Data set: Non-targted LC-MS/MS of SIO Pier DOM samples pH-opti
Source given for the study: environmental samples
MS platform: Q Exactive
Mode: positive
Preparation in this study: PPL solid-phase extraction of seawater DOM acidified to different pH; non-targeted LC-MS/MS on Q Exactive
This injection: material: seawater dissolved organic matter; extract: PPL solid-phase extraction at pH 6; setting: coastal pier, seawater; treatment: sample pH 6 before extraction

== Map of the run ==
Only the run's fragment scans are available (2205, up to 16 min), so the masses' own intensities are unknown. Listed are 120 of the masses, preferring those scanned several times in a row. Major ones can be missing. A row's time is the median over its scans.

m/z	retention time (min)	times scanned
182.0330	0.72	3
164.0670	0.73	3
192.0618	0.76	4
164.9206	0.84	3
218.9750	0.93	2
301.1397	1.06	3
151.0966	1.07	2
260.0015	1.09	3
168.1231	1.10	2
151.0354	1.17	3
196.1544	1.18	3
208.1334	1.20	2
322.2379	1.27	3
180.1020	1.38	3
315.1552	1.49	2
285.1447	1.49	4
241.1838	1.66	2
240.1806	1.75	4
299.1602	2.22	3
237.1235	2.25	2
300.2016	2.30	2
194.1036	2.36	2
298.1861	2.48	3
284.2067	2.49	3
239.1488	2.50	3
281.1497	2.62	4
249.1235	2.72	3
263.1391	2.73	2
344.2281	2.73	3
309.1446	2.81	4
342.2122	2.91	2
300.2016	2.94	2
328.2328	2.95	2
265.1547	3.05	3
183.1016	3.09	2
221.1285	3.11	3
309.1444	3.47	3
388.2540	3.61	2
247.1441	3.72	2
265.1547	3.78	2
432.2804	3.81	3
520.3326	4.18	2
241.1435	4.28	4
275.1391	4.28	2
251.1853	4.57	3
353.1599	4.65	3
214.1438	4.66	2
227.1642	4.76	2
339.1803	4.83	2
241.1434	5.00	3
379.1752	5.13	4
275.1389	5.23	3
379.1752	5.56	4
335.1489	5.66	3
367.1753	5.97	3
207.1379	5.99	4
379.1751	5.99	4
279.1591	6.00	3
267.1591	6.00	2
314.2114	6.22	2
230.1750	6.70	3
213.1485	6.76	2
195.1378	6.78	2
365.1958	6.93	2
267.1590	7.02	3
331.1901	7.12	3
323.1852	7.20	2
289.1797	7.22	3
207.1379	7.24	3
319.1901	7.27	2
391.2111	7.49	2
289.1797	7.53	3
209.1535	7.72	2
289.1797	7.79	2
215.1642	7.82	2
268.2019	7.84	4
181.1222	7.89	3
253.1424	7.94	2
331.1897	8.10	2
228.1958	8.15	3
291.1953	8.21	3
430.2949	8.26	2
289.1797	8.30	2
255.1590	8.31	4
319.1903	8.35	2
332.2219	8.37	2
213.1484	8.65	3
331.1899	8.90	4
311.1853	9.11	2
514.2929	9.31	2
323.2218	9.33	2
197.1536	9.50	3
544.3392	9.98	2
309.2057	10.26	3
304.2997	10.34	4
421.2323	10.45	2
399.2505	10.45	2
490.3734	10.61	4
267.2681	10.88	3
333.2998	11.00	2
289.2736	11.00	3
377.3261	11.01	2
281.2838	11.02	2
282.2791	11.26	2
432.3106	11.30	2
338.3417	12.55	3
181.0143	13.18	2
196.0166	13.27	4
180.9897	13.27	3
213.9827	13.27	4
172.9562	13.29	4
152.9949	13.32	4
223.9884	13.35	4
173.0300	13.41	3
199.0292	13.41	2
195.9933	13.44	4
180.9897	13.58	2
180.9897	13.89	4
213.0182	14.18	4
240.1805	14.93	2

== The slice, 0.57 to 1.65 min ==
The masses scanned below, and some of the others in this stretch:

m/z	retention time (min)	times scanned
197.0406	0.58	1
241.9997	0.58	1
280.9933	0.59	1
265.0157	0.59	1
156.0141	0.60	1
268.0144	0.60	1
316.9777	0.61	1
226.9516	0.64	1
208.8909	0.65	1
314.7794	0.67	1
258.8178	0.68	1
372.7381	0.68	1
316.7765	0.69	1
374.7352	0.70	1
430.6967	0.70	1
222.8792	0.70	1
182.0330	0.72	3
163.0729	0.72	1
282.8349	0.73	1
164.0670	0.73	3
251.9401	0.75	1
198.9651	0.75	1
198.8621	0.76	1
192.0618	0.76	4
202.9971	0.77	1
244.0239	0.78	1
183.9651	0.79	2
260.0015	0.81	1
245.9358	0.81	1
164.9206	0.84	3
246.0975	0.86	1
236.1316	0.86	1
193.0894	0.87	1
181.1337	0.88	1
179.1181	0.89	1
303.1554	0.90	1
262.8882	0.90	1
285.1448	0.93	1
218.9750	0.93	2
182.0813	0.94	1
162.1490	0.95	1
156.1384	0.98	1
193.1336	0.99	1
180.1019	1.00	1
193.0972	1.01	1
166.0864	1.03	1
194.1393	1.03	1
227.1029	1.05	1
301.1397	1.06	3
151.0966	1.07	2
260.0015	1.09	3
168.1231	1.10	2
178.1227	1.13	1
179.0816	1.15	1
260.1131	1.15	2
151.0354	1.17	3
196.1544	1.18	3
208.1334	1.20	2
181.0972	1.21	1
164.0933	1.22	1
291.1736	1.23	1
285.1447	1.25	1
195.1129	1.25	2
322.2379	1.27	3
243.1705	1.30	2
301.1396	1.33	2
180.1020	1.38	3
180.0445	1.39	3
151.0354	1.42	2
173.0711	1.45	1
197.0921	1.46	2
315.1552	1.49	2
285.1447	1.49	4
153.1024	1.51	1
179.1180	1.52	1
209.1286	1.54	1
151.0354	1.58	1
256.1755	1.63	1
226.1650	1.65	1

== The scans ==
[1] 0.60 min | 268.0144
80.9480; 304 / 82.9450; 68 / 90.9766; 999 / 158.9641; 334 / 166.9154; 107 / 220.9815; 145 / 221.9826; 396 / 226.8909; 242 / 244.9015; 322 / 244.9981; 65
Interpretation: Reads as inorganic or metal-containing ion.

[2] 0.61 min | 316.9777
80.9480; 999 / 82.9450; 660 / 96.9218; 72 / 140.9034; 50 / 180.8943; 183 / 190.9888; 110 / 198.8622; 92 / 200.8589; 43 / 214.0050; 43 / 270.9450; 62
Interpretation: Reads as inorganic or metal-containing ion.

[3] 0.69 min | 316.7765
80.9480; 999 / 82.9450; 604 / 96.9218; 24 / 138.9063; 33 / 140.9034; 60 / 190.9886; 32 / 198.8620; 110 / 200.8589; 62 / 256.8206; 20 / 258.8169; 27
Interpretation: Reads as inorganic or metal-containing ion.

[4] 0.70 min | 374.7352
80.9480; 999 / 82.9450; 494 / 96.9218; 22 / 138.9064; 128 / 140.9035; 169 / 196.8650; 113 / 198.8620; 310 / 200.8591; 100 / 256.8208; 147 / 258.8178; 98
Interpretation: Reads as inorganic or metal-containing ion.

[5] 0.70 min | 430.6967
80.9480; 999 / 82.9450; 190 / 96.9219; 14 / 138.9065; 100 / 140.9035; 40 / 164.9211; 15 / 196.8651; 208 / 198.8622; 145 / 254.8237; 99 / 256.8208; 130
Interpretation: Reads as inorganic or metal-containing ion.

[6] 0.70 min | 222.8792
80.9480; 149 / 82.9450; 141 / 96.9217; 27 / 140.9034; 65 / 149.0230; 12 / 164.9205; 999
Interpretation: Reads as inorganic or metal-containing ion. This scan alone may not settle the call.

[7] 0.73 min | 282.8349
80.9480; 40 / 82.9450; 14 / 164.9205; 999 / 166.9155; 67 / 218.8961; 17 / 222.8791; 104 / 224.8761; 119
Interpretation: Reads as inorganic or metal-containing ion.

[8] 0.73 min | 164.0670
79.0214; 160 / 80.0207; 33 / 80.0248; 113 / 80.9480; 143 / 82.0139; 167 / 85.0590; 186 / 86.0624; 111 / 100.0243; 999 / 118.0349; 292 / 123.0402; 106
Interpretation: Probably not a sample metabolite as such: magnesium adduct ion, MgC6H10N3O+.

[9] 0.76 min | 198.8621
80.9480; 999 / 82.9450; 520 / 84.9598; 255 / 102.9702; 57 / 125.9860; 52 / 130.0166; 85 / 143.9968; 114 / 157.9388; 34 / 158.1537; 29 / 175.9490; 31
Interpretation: Reads as inorganic or metal-containing ion.

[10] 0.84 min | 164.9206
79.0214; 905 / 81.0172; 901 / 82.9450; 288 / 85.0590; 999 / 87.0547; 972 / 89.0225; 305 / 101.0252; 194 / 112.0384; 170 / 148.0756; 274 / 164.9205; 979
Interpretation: Formula: undetermined. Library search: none.

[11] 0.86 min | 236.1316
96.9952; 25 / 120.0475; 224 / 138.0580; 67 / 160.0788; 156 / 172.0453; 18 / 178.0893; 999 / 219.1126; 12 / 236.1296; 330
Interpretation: C10H22NO3S+ fits the precursor's mass; [M+H]+ of C10H21NO3S. Structure not assigned.
Annotated peaks: 236.1296 = precursor; 178.0893 = C7H16NO2S+ (loss of C3H6O); 160.0788 = C7H14NOS+ (loss of C3H8O2); 138.0580 = C4H12NO2S+ (loss of C6H10O); 120.0475 = C4H10NOS+

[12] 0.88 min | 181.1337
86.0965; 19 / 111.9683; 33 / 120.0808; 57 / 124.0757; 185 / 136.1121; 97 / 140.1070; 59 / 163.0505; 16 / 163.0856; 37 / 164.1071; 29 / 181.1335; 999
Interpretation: Composition C10H17N2O+; not identified further.
Annotated peaks: 181.1335 = precursor; 164.1071 = C10H14NO+ (loss of NH3); 140.1070 = C8H14NO+ (loss of C2H3N); 136.1121 = C9H14N+ (loss of CH3NO); 124.0757 = C7H10NO+ (loss of C3H7N); 120.0808 = C8H10N+ (loss of C2H7NO); 86.0965 = C5H12N+ (loss of C5H5NO)

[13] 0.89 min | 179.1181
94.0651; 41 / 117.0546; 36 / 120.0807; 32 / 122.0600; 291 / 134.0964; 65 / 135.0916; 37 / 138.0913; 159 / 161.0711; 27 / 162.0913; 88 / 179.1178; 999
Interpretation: Composition C10H15N2O+; not identified further.
Annotated peaks: 179.1178 = precursor; 162.0913 = C10H12NO+ (loss of NH3); 138.0913 = C8H12NO+ (loss of C2H3N); 135.0916 = C8H11N2+ (loss of C2H4O); 134.0964 = C9H12N+ (loss of CH3NO); 122.0600 = C7H8NO+ (loss of C3H7N); 120.0807 = C8H10N+ (loss of C2H5NO); 94.0651 = C6H8N+ (loss of C4H7NO)

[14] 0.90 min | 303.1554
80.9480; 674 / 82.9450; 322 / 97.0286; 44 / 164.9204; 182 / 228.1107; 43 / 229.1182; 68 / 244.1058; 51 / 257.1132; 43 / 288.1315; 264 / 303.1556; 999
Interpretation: Ion formula probably C13H23N2O6+. Another ion of the same compound would help confirm this.

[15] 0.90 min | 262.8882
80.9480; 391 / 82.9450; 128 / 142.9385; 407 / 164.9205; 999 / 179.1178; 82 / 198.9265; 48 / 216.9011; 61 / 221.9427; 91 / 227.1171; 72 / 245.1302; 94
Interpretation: Reads as inorganic or metal-containing ion.

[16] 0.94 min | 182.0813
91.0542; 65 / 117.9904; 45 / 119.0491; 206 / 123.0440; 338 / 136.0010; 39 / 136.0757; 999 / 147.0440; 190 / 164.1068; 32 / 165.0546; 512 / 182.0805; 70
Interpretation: [M+H]+ of Tyrosine (C9H11NO3); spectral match. NC(Cc1ccc(O)cc1)C(=O)O Stereochemistry is not determined. Compound class: Organic acids and derivatives > Carboxylic acids and derivatives.
Annotated peaks: 182.0805 = precursor; 165.0546 = C9H9O3+ (loss of NH3); 147.0440 = C9H7O2+ (loss of H2O + NH3); 136.0757 = C8H10NO+ (loss of CH2O2); 123.0440 = C7H7O2+ (loss of C2H5NO); 119.0491 = C8H7O+ (loss of CH5NO2); 91.0542 = C7H7+ (loss of C2H5NO3)

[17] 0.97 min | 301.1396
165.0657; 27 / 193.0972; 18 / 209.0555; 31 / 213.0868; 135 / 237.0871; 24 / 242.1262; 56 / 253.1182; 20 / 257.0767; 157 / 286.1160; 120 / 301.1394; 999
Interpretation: Ion C13H21N2O6+, likely [M+H]+ of C13H20N2O6; structure open. Class: Carboxylic acids and derivatives.
Annotated peaks: 301.1394 = precursor; 286.1160 = C12H18N2O6+•; 257.0767 = C10H13N2O6+ (loss of C3H8); 253.1182 = C12H17N2O4+ (loss of CH4O2); 242.1262 = C11H18N2O4+•; 237.0871 = C11H13N2O4+; 213.0868 = C9H13N2O4+ (loss of C4H8O2); 193.0972 = C10H13N2O2+; 165.0657 = C8H9N2O2+

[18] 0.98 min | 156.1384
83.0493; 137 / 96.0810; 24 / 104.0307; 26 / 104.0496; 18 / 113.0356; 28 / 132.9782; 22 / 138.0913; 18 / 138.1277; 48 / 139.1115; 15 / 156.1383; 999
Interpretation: Ion C9H18NO+, likely [M+H]+ of C9H17NO; structure open.
Annotated peaks: 156.1383 = precursor; 139.1115 = C9H15O+ (loss of NH3); 138.1277 = C9H16N+ (loss of H2O); 96.0810 = C6H10N+ (loss of C3H8O); 83.0493 = C5H7O+ (loss of C4H11N)
Structure candidates for C9H17NO [M+H]+, most likely first: Triacetonamine, CC1(C)CC(=O)CC(C)(C)N1 0.18; 3-methyl-N-(2-methylpropyl)but-2-enamide, CC(C)=CC(=O)NCC(C)C 0.17; 8-amino-2-methyloct-2-en-4-one, CC(C)=CC(=O)CCCCN 0.06; something else 0.59

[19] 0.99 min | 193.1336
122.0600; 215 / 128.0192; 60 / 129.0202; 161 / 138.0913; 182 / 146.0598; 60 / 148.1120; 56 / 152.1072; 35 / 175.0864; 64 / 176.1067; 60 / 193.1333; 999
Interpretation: Composition C11H17N2O+; not identified further.
Annotated peaks: 193.1333 = precursor; 176.1067 = C11H14NO+ (loss of NH3); 152.1072 = C9H14NO+ (loss of C2H3N); 148.1120 = C10H14N+ (loss of CH3NO); 138.0913 = C8H12NO+ (loss of C3H5N); 122.0600 = C7H8NO+ (loss of C4H9N)

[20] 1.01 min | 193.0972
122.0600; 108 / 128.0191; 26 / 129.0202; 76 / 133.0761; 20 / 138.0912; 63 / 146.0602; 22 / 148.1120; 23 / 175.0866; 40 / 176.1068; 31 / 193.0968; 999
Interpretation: Composition C10H13N2O2+; not identified further.
Annotated peaks: 193.0968 = precursor; 175.0866 = C10H11N2O+ (loss of H2O); 146.0602 = C9H8NO+ (loss of CH5NO); 138.0912 = C8H12NO+ (loss of C2HNO); 133.0761 = C8H9N2+ (loss of C2H4O2); 122.0600 = C7H8NO+ (loss of C3H5NO)

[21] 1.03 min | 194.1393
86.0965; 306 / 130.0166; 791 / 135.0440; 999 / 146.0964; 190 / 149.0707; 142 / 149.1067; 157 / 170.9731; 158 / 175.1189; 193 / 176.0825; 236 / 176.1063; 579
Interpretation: Fragments with one fitting formula: 86.0965 C5H12N+. Possible markers: 86.0965 (leucine or isoleucine immonium). Formula: undetermined. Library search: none.

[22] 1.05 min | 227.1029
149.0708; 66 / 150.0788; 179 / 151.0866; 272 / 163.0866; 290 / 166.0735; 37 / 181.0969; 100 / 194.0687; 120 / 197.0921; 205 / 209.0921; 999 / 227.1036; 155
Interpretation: Ion C10H15N2O4+, likely [M+H]+ of C10H14N2O4; structure open.
Annotated peaks: 227.1036 = precursor; 209.0921 = C10H13N2O3+ (loss of H2O); 197.0921 = C9H13N2O3+ (loss of CH2O); 194.0687 = C9H10N2O3+•; 181.0969 = C9H13N2O2+ (loss of CH2O2); 163.0866 = C9H11N2O+ (loss of CH2O2 + H2O); 151.0866 = C8H11N2O+ (loss of C2H4O3); 150.0788 = C8H10N2O+•; 149.0708 = C8H9N2O+ (loss of C2H6O3)

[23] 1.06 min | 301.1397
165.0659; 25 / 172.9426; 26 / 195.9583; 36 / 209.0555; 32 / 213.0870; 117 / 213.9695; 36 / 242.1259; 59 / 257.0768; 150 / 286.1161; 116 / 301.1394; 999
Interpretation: Ion C13H21N2O6+, likely [M+H]+ of C13H20N2O6; structure open. Class: Carboxylic acids and derivatives.
Annotated peaks: 301.1394 = precursor; 286.1161 = C12H18N2O6+•; 257.0768 = C10H13N2O6+ (loss of C3H8); 242.1259 = C11H18N2O4+•; 213.0870 = C9H13N2O4+ (loss of C4H8O2); 165.0659 = C8H9N2O2+

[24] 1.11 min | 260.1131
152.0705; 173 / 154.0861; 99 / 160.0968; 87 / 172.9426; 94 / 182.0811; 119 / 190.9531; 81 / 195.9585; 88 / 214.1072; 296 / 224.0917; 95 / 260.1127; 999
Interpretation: Ion C11H18NO6+, likely [M+H]+ of C11H17NO6; structure open. Class: Carboxylic acids and derivatives.
Annotated peaks: 260.1127 = precursor; 224.0917 = C11H14NO4+ (loss of 2 H2O); 214.1072 = C10H16NO4+ (loss of CH2O2); 182.0811 = C9H12NO3+ (loss of C2H6O3); 160.0968 = C7H14NO3+; 154.0861 = C8H12NO2+; 152.0705 = C8H10NO2+

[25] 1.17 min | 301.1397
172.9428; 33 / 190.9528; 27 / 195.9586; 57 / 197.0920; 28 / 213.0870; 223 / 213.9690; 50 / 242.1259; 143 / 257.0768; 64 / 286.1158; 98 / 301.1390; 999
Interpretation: Ion C13H21N2O6+, likely [M+H]+ of C13H20N2O6; structure open. Class: Carboxylic acids and derivatives.
Annotated peaks: 301.1390 = precursor; 286.1158 = C12H18N2O6+•; 257.0768 = C10H13N2O6+ (loss of C3H8); 242.1259 = C11H18N2O4+•; 213.0870 = C9H13N2O4+ (loss of C4H8O2); 197.0920 = C9H13N2O3+

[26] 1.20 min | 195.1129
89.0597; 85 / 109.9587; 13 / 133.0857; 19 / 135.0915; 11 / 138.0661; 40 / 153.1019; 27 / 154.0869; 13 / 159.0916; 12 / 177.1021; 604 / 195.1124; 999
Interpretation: Composition C10H15N2O2+; not identified further.
Annotated peaks: 195.1124 = precursor; 177.1021 = C10H13N2O+ (loss of H2O); 153.1019 = C8H13N2O+ (loss of C2H2O)
Structure candidates for C10H14N2O2 [M+H]+, most likely first: Laccarin, CC(O)=C1C(O)=NC2C1=NCCC2C 0.12; something else 0.88

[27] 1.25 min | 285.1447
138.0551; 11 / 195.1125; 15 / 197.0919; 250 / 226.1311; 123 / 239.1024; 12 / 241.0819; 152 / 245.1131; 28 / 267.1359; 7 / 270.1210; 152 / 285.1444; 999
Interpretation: Palythene, C13H20N2O5, [M+H]+, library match (level 2). SMILES CC=CNC1=C(OC)C(=NCC(=O)O)CC(O)(CO)C1 The spectrum does not separate it from CCC=NC1=C(OC)C(=NCC(=O)O)CC(O)(CO)C1. Compound class: Organic acids and derivatives > Carboxylic acids and derivatives.
Annotated peaks: 285.1444 = precursor; 270.1210 = C12H18N2O5+•; 241.0819 = C10H13N2O5+ (loss of C3H8); 239.1024 = C11H15N2O4+ (loss of C2H6O); 226.1311 = C11H18N2O3+•; 197.0919 = C9H13N2O3+ (loss of C4H8O2); 195.1125 = C10H15N2O2+ (loss of C3H6O3); 138.0551 = C7H8NO2+

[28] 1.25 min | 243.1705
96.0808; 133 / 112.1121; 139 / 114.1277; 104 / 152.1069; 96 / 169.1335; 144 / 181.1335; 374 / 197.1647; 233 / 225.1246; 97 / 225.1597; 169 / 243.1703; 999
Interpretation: Composition C12H23N2O3+; not identified further.
Annotated peaks: 243.1703 = precursor; 225.1597 = C12H21N2O2+ (loss of H2O); 197.1647 = C11H21N2O+ (loss of CH2O2); 181.1335 = C10H17N2O+ (loss of C2H6O2); 169.1335 = C9H17N2O+ (loss of C3H6O2); 152.1069 = C9H14NO+ (loss of C3H9NO2); 114.1277 = C7H16N+; 112.1121 = C7H14N+; 96.0808 = C6H10N+

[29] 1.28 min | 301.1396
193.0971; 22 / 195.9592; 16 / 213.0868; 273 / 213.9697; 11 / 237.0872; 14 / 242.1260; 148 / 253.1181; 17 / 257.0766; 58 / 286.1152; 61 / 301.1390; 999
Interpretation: Ion C13H21N2O6+, likely [M+H]+ of C13H20N2O6; structure open. Class: Carboxylic acids and derivatives.
Annotated peaks: 301.1390 = precursor; 286.1152 = C12H18N2O6+•; 257.0766 = C10H13N2O6+ (loss of C3H8); 253.1181 = C12H17N2O4+ (loss of CH4O2); 242.1260 = C11H18N2O4+•; 237.0872 = C11H13N2O4+; 213.0868 = C9H13N2O4+ (loss of C4H8O2); 193.0971 = C10H13N2O2+

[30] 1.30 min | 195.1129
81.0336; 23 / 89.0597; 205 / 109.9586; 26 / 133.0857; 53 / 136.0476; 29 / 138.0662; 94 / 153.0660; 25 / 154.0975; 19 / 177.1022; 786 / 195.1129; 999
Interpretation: Composition C10H15N2O2+; not identified further.
Annotated peaks: 195.1129 = precursor; 177.1022 = C10H13N2O+ (loss of H2O)
Structure candidates for C10H14N2O2 [M+H]+, most likely first: Laccarin, CC(O)=C1C(O)=NC2C1=NCCC2C 0.12; something else 0.88

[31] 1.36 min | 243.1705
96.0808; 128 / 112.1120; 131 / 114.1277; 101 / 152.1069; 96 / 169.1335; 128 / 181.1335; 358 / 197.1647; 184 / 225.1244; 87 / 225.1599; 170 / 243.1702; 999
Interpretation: Composition C12H23N2O3+; not identified further.
Annotated peaks: 243.1702 = precursor; 225.1599 = C12H21N2O2+ (loss of H2O); 197.1647 = C11H21N2O+ (loss of CH2O2); 181.1335 = C10H17N2O+ (loss of C2H6O2); 169.1335 = C9H17N2O+ (loss of C3H6O2); 152.1069 = C9H14NO+ (loss of C3H9NO2); 114.1277 = C7H16N+; 112.1120 = C7H14N+; 96.0808 = C6H10N+

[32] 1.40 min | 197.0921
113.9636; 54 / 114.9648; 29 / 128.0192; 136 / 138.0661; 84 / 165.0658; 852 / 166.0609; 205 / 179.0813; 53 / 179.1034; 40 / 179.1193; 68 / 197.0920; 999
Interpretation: Composition C9H13N2O3+; not identified further. Possibly formed in the source.
Annotated peaks: 197.0920 = precursor; 179.0813 = C9H11N2O2+ (loss of H2O); 165.0658 = C8H9N2O2+ (loss of CH4O)

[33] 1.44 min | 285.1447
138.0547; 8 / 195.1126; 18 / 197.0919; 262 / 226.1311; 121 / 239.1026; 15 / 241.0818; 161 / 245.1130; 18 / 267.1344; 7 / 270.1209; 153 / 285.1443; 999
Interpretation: C13H20N2O5, seen as [M+H]+. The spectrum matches Palythene, CC=CNC1=C(OC)C(=NCC(=O)O)CC(O)(CO)C1 (MSI level 2). Alternative with the same formula: CCC=NC1=C(OC)C(=NCC(=O)O)CC(O)(CO)C1.
Annotated peaks: 285.1443 = precursor; 270.1209 = C12H18N2O5+•; 267.1344 = C13H19N2O4+ (loss of H2O); 241.0818 = C10H13N2O5+ (loss of C3H8); 239.1026 = C11H15N2O4+ (loss of C2H6O); 226.1311 = C11H18N2O3+•; 197.0919 = C9H13N2O3+ (loss of C4H8O2); 195.1126 = C10H15N2O2+ (loss of C3H6O3); 138.0547 = C7H8NO2+

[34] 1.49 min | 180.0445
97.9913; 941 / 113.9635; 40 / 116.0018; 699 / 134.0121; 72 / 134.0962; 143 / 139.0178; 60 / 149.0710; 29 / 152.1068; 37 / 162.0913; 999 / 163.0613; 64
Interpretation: Probably not a sample metabolite as such: calcium adduct ion, CaC6H10N3O+.

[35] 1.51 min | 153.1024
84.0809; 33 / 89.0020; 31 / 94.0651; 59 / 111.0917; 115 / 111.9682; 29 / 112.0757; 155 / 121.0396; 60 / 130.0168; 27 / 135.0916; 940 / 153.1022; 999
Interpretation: Ion C8H13N2O+, likely [M+H]+ of C8H12N2O; structure open.
Annotated peaks: 153.1022 = precursor; 135.0916 = C8H11N2+ (loss of H2O); 112.0757 = C6H10NO+ (loss of C2H3N); 111.0917 = C6H11N2+ (loss of C2H2O); 94.0651 = C6H8N+ (loss of C2H5NO)

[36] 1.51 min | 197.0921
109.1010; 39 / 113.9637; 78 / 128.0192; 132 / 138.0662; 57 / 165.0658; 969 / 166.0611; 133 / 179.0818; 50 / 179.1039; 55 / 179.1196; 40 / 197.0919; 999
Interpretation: Composition C9H13N2O3+; not identified further. Possibly formed in the source.
Annotated peaks: 197.0919 = precursor; 179.0818 = C9H11N2O2+ (loss of H2O); 165.0658 = C8H9N2O2+ (loss of CH4O); 109.1010 = C8H13+ (loss of CN2O3)

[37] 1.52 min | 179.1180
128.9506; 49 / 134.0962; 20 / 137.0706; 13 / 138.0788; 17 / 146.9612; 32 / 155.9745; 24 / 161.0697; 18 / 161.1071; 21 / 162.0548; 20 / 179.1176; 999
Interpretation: Ion formula probably C10H15N2O+.

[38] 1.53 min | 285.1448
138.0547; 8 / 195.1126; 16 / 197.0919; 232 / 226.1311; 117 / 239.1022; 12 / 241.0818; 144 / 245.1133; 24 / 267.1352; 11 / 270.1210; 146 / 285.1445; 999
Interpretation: [M+H]+, C13H20N2O5, CC=CNC1=C(OC)C(=NCC(=O)O)CC(O)(CO)C1, Palythene [level 2] Ambiguous: CCC=NC1=C(OC)C(=NCC(=O)O)CC(O)(CO)C1 fits too. Belongs to Organic acids and derivatives / Carboxylic acids and derivatives.
Annotated peaks: 285.1445 = precursor; 270.1210 = C12H18N2O5+•; 241.0818 = C10H13N2O5+ (loss of C3H8); 239.1022 = C11H15N2O4+ (loss of C2H6O); 226.1311 = C11H18N2O3+•; 197.0919 = C9H13N2O3+ (loss of C4H8O2); 195.1126 = C10H15N2O2+ (loss of C3H6O3); 138.0547 = C7H8NO2+

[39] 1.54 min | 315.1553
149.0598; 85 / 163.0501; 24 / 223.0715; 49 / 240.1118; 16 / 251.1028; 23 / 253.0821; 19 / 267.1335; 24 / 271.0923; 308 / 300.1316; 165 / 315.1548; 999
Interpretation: Ion C14H23N2O6+, likely [M+H]+ of C14H22N2O6; structure open.
Annotated peaks: 315.1548 = precursor; 300.1316 = C13H20N2O6+•; 271.0923 = C11H15N2O6+ (loss of C3H8); 267.1335 = C13H19N2O4+ (loss of CH4O2); 253.0821 = C11H13N2O5+; 251.1028 = C12H15N2O4+; 163.0501 = C8H7N2O2+; 149.0598 = C9H9O2+

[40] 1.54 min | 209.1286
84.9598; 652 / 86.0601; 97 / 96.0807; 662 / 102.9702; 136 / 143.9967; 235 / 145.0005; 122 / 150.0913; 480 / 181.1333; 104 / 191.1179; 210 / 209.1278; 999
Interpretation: Composition C11H17N2O2+; not identified further.
Annotated peaks: 209.1278 = precursor; 191.1179 = C11H15N2O+ (loss of H2O); 181.1333 = C10H17N2O+ (loss of CO); 150.0913 = C9H12NO+ (loss of C2H5NO); 96.0807 = C6H10N+; 86.0601 = C4H8NO+

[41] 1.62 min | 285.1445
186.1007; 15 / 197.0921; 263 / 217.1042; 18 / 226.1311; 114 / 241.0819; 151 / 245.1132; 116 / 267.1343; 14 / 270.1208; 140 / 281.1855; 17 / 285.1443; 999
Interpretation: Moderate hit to Palythene, CC=CNC1=C(OC)C(=NCC(=O)O)CC(O)(CO)C1; C13H20N2O5 as [M+H]+. The formula is firmer than the structure. The spectrum does not separate it from CCC=NC1=C(OC)C(=NCC(=O)O)CC(O)(CO)C1.
Annotated peaks: 285.1443 = precursor; 270.1208 = C12H18N2O5+•; 267.1343 = C13H19N2O4+ (loss of H2O); 241.0819 = C10H13N2O5+ (loss of C3H8); 226.1311 = C11H18N2O3+•; 197.0921 = C9H13N2O3+ (loss of C4H8O2)

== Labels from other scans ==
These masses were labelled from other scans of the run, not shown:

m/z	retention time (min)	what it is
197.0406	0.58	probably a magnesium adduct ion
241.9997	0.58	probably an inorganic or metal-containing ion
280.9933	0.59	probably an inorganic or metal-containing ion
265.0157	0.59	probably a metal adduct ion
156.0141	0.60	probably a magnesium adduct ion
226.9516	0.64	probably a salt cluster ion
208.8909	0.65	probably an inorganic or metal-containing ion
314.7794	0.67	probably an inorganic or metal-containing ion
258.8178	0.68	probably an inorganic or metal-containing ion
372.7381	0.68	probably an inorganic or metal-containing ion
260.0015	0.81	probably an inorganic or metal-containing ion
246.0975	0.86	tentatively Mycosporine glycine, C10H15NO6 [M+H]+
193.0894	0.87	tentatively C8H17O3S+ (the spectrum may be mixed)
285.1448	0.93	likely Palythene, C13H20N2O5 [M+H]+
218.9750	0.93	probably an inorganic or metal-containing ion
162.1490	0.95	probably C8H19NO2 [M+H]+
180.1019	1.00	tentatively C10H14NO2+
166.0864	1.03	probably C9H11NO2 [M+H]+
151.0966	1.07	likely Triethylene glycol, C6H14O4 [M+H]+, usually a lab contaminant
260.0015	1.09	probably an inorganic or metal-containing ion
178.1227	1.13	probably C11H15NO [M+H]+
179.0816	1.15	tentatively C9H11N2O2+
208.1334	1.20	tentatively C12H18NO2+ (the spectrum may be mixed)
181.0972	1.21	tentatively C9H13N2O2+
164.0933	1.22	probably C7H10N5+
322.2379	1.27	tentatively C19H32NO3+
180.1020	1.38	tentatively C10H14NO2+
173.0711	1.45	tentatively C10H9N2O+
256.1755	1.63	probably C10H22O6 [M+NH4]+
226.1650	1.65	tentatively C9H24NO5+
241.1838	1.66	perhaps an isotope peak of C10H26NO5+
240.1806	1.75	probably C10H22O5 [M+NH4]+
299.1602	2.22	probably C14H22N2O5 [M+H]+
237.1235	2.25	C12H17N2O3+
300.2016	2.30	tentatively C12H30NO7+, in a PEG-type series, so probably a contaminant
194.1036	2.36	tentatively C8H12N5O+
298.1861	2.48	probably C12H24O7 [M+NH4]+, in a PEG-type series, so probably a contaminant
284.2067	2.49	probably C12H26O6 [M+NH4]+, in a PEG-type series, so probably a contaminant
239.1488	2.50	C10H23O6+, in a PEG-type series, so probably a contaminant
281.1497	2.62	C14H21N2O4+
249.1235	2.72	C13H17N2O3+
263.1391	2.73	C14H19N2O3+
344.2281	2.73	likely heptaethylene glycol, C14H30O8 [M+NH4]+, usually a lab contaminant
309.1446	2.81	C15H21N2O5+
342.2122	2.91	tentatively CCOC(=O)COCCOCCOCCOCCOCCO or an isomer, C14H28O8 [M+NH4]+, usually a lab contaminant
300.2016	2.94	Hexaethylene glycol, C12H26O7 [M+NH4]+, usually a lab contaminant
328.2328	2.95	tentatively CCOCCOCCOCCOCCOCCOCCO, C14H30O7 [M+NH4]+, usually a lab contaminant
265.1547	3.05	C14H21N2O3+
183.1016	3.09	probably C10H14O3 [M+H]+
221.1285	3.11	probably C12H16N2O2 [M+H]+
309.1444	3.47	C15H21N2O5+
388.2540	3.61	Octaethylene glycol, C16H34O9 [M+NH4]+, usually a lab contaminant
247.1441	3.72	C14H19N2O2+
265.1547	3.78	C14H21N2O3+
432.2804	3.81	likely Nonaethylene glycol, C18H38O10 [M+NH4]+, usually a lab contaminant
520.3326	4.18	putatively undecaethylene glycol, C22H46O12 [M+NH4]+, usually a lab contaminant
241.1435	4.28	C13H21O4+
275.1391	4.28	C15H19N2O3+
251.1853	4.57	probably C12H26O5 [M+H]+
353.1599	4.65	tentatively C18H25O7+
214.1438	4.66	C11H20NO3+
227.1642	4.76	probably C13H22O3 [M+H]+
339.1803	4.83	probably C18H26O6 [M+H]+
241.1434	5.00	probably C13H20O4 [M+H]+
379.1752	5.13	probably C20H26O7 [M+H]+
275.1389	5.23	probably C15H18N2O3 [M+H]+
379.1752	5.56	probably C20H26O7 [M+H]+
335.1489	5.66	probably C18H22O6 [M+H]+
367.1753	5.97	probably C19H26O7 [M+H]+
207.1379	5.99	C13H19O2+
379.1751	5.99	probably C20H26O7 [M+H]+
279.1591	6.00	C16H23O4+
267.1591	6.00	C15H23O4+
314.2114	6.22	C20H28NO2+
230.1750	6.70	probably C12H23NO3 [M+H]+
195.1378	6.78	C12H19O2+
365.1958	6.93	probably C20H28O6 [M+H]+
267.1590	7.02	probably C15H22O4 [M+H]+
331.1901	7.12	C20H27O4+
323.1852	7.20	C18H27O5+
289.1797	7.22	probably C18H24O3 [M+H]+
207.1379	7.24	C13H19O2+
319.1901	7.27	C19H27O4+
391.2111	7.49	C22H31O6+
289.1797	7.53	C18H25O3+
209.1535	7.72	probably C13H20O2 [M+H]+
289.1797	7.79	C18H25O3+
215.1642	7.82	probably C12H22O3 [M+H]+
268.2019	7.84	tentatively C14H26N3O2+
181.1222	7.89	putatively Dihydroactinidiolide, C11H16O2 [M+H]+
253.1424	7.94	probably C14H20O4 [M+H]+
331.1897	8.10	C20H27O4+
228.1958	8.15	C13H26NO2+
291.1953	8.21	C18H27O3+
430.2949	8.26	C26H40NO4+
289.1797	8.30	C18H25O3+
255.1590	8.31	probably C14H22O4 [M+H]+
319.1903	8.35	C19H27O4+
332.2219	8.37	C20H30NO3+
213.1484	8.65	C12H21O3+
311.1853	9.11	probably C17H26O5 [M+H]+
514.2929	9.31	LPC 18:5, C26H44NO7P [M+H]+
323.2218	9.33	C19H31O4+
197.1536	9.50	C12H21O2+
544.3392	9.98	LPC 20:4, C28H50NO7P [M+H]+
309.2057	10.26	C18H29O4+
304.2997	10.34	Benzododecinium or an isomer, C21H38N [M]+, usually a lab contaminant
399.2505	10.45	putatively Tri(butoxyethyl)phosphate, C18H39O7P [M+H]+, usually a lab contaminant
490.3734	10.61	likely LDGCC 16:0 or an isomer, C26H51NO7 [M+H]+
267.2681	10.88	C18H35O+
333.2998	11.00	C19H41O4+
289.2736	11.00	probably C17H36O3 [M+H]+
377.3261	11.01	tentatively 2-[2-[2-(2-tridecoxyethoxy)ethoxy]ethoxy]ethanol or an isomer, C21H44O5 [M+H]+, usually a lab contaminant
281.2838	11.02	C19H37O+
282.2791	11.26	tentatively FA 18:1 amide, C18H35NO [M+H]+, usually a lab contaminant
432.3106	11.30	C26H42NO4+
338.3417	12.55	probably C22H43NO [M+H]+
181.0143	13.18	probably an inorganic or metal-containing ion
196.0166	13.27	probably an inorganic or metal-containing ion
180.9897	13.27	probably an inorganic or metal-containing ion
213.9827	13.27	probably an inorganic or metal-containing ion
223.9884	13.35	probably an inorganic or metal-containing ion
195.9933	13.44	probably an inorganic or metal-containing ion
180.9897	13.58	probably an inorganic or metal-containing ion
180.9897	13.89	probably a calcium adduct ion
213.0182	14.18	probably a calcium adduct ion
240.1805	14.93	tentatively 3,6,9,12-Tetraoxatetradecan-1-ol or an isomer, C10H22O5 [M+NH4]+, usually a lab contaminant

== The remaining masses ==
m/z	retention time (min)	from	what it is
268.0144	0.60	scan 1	probably an inorganic or metal-containing ion
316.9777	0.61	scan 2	probably an inorganic or metal-containing ion
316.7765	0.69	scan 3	probably an inorganic or metal-containing ion
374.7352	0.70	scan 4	probably an inorganic or metal-containing ion
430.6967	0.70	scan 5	probably an inorganic or metal-containing ion
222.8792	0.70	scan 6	probably an inorganic or metal-containing ion
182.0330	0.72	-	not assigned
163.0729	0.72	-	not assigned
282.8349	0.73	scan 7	probably an inorganic or metal-containing ion
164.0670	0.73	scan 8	probably a magnesium adduct ion
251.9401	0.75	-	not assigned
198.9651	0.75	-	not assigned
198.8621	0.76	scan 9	probably an inorganic or metal-containing ion
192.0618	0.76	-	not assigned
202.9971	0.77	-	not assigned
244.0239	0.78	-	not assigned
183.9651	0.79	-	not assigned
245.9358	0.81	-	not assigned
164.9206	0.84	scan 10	not assigned
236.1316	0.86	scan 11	probably C10H21NO3S [M+H]+
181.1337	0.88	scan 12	C10H17N2O+
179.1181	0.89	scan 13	C10H15N2O+
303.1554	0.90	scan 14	tentatively C13H23N2O6+
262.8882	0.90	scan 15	probably an inorganic or metal-containing ion
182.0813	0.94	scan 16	putatively Tyrosine, C9H11NO3 [M+H]+
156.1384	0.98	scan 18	probably C9H17NO [M+H]+
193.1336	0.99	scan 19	C11H17N2O+
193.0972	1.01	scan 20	C10H13N2O2+
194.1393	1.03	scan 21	not assigned
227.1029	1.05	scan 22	probably C10H14N2O4 [M+H]+
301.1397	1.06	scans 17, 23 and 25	probably C13H20N2O6 [M+H]+
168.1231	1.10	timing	probably [M+NH4]+ of the molecule that gives 151.0966 (likely Triethylene glycol), usually a lab contaminant
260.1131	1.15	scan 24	probably C11H17NO6 [M+H]+
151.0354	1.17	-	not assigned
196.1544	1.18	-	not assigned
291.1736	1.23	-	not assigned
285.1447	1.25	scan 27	putatively Palythene or an isomer, C13H20N2O5 [M+H]+
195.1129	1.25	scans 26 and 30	C10H15N2O2+
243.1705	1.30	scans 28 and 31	C12H23N2O3+
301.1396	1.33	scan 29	probably C13H20N2O6 [M+H]+
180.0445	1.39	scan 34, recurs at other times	probably a calcium adduct ion (perhaps background, or a peak's tail)
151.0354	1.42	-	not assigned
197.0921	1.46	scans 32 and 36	C9H13N2O3+
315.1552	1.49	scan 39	probably C14H22N2O6 [M+H]+
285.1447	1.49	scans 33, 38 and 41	putatively Palythene or an isomer, C13H20N2O5 [M+H]+
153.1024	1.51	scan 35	probably C8H12N2O [M+H]+
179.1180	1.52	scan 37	tentatively C10H15N2O+
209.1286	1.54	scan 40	C11H17N2O2+
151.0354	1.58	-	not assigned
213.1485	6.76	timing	probably [M+H-NH3]+ of the molecule that gives 230.1750 (C12H23NO3)
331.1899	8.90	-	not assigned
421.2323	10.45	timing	probably [M+Na]+ of the molecule that gives 399.2505 (putatively Tri(butoxyethyl)phosphate), usually a lab contaminant
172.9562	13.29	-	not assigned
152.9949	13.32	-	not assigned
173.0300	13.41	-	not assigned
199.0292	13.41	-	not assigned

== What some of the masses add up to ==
- At 1.07 min, 2 masses probably come from one molecule, likely Triethylene glycol (C6H14O4), usually a lab contaminant: 151.0966 [M+H]+ and 168.1231 [M+NH4]+.
- At 6.70 min, 2 masses probably come from one molecule, C12H23NO3: 230.1750 [M+H]+ and 213.1485 [M+H-NH3]+.
- At 10.45 min, 2 masses probably come from one molecule, putatively Tri(butoxyethyl)phosphate (C18H39O7P), usually a lab contaminant: 399.2505 [M+H]+ and 421.2323 [M+Na]+.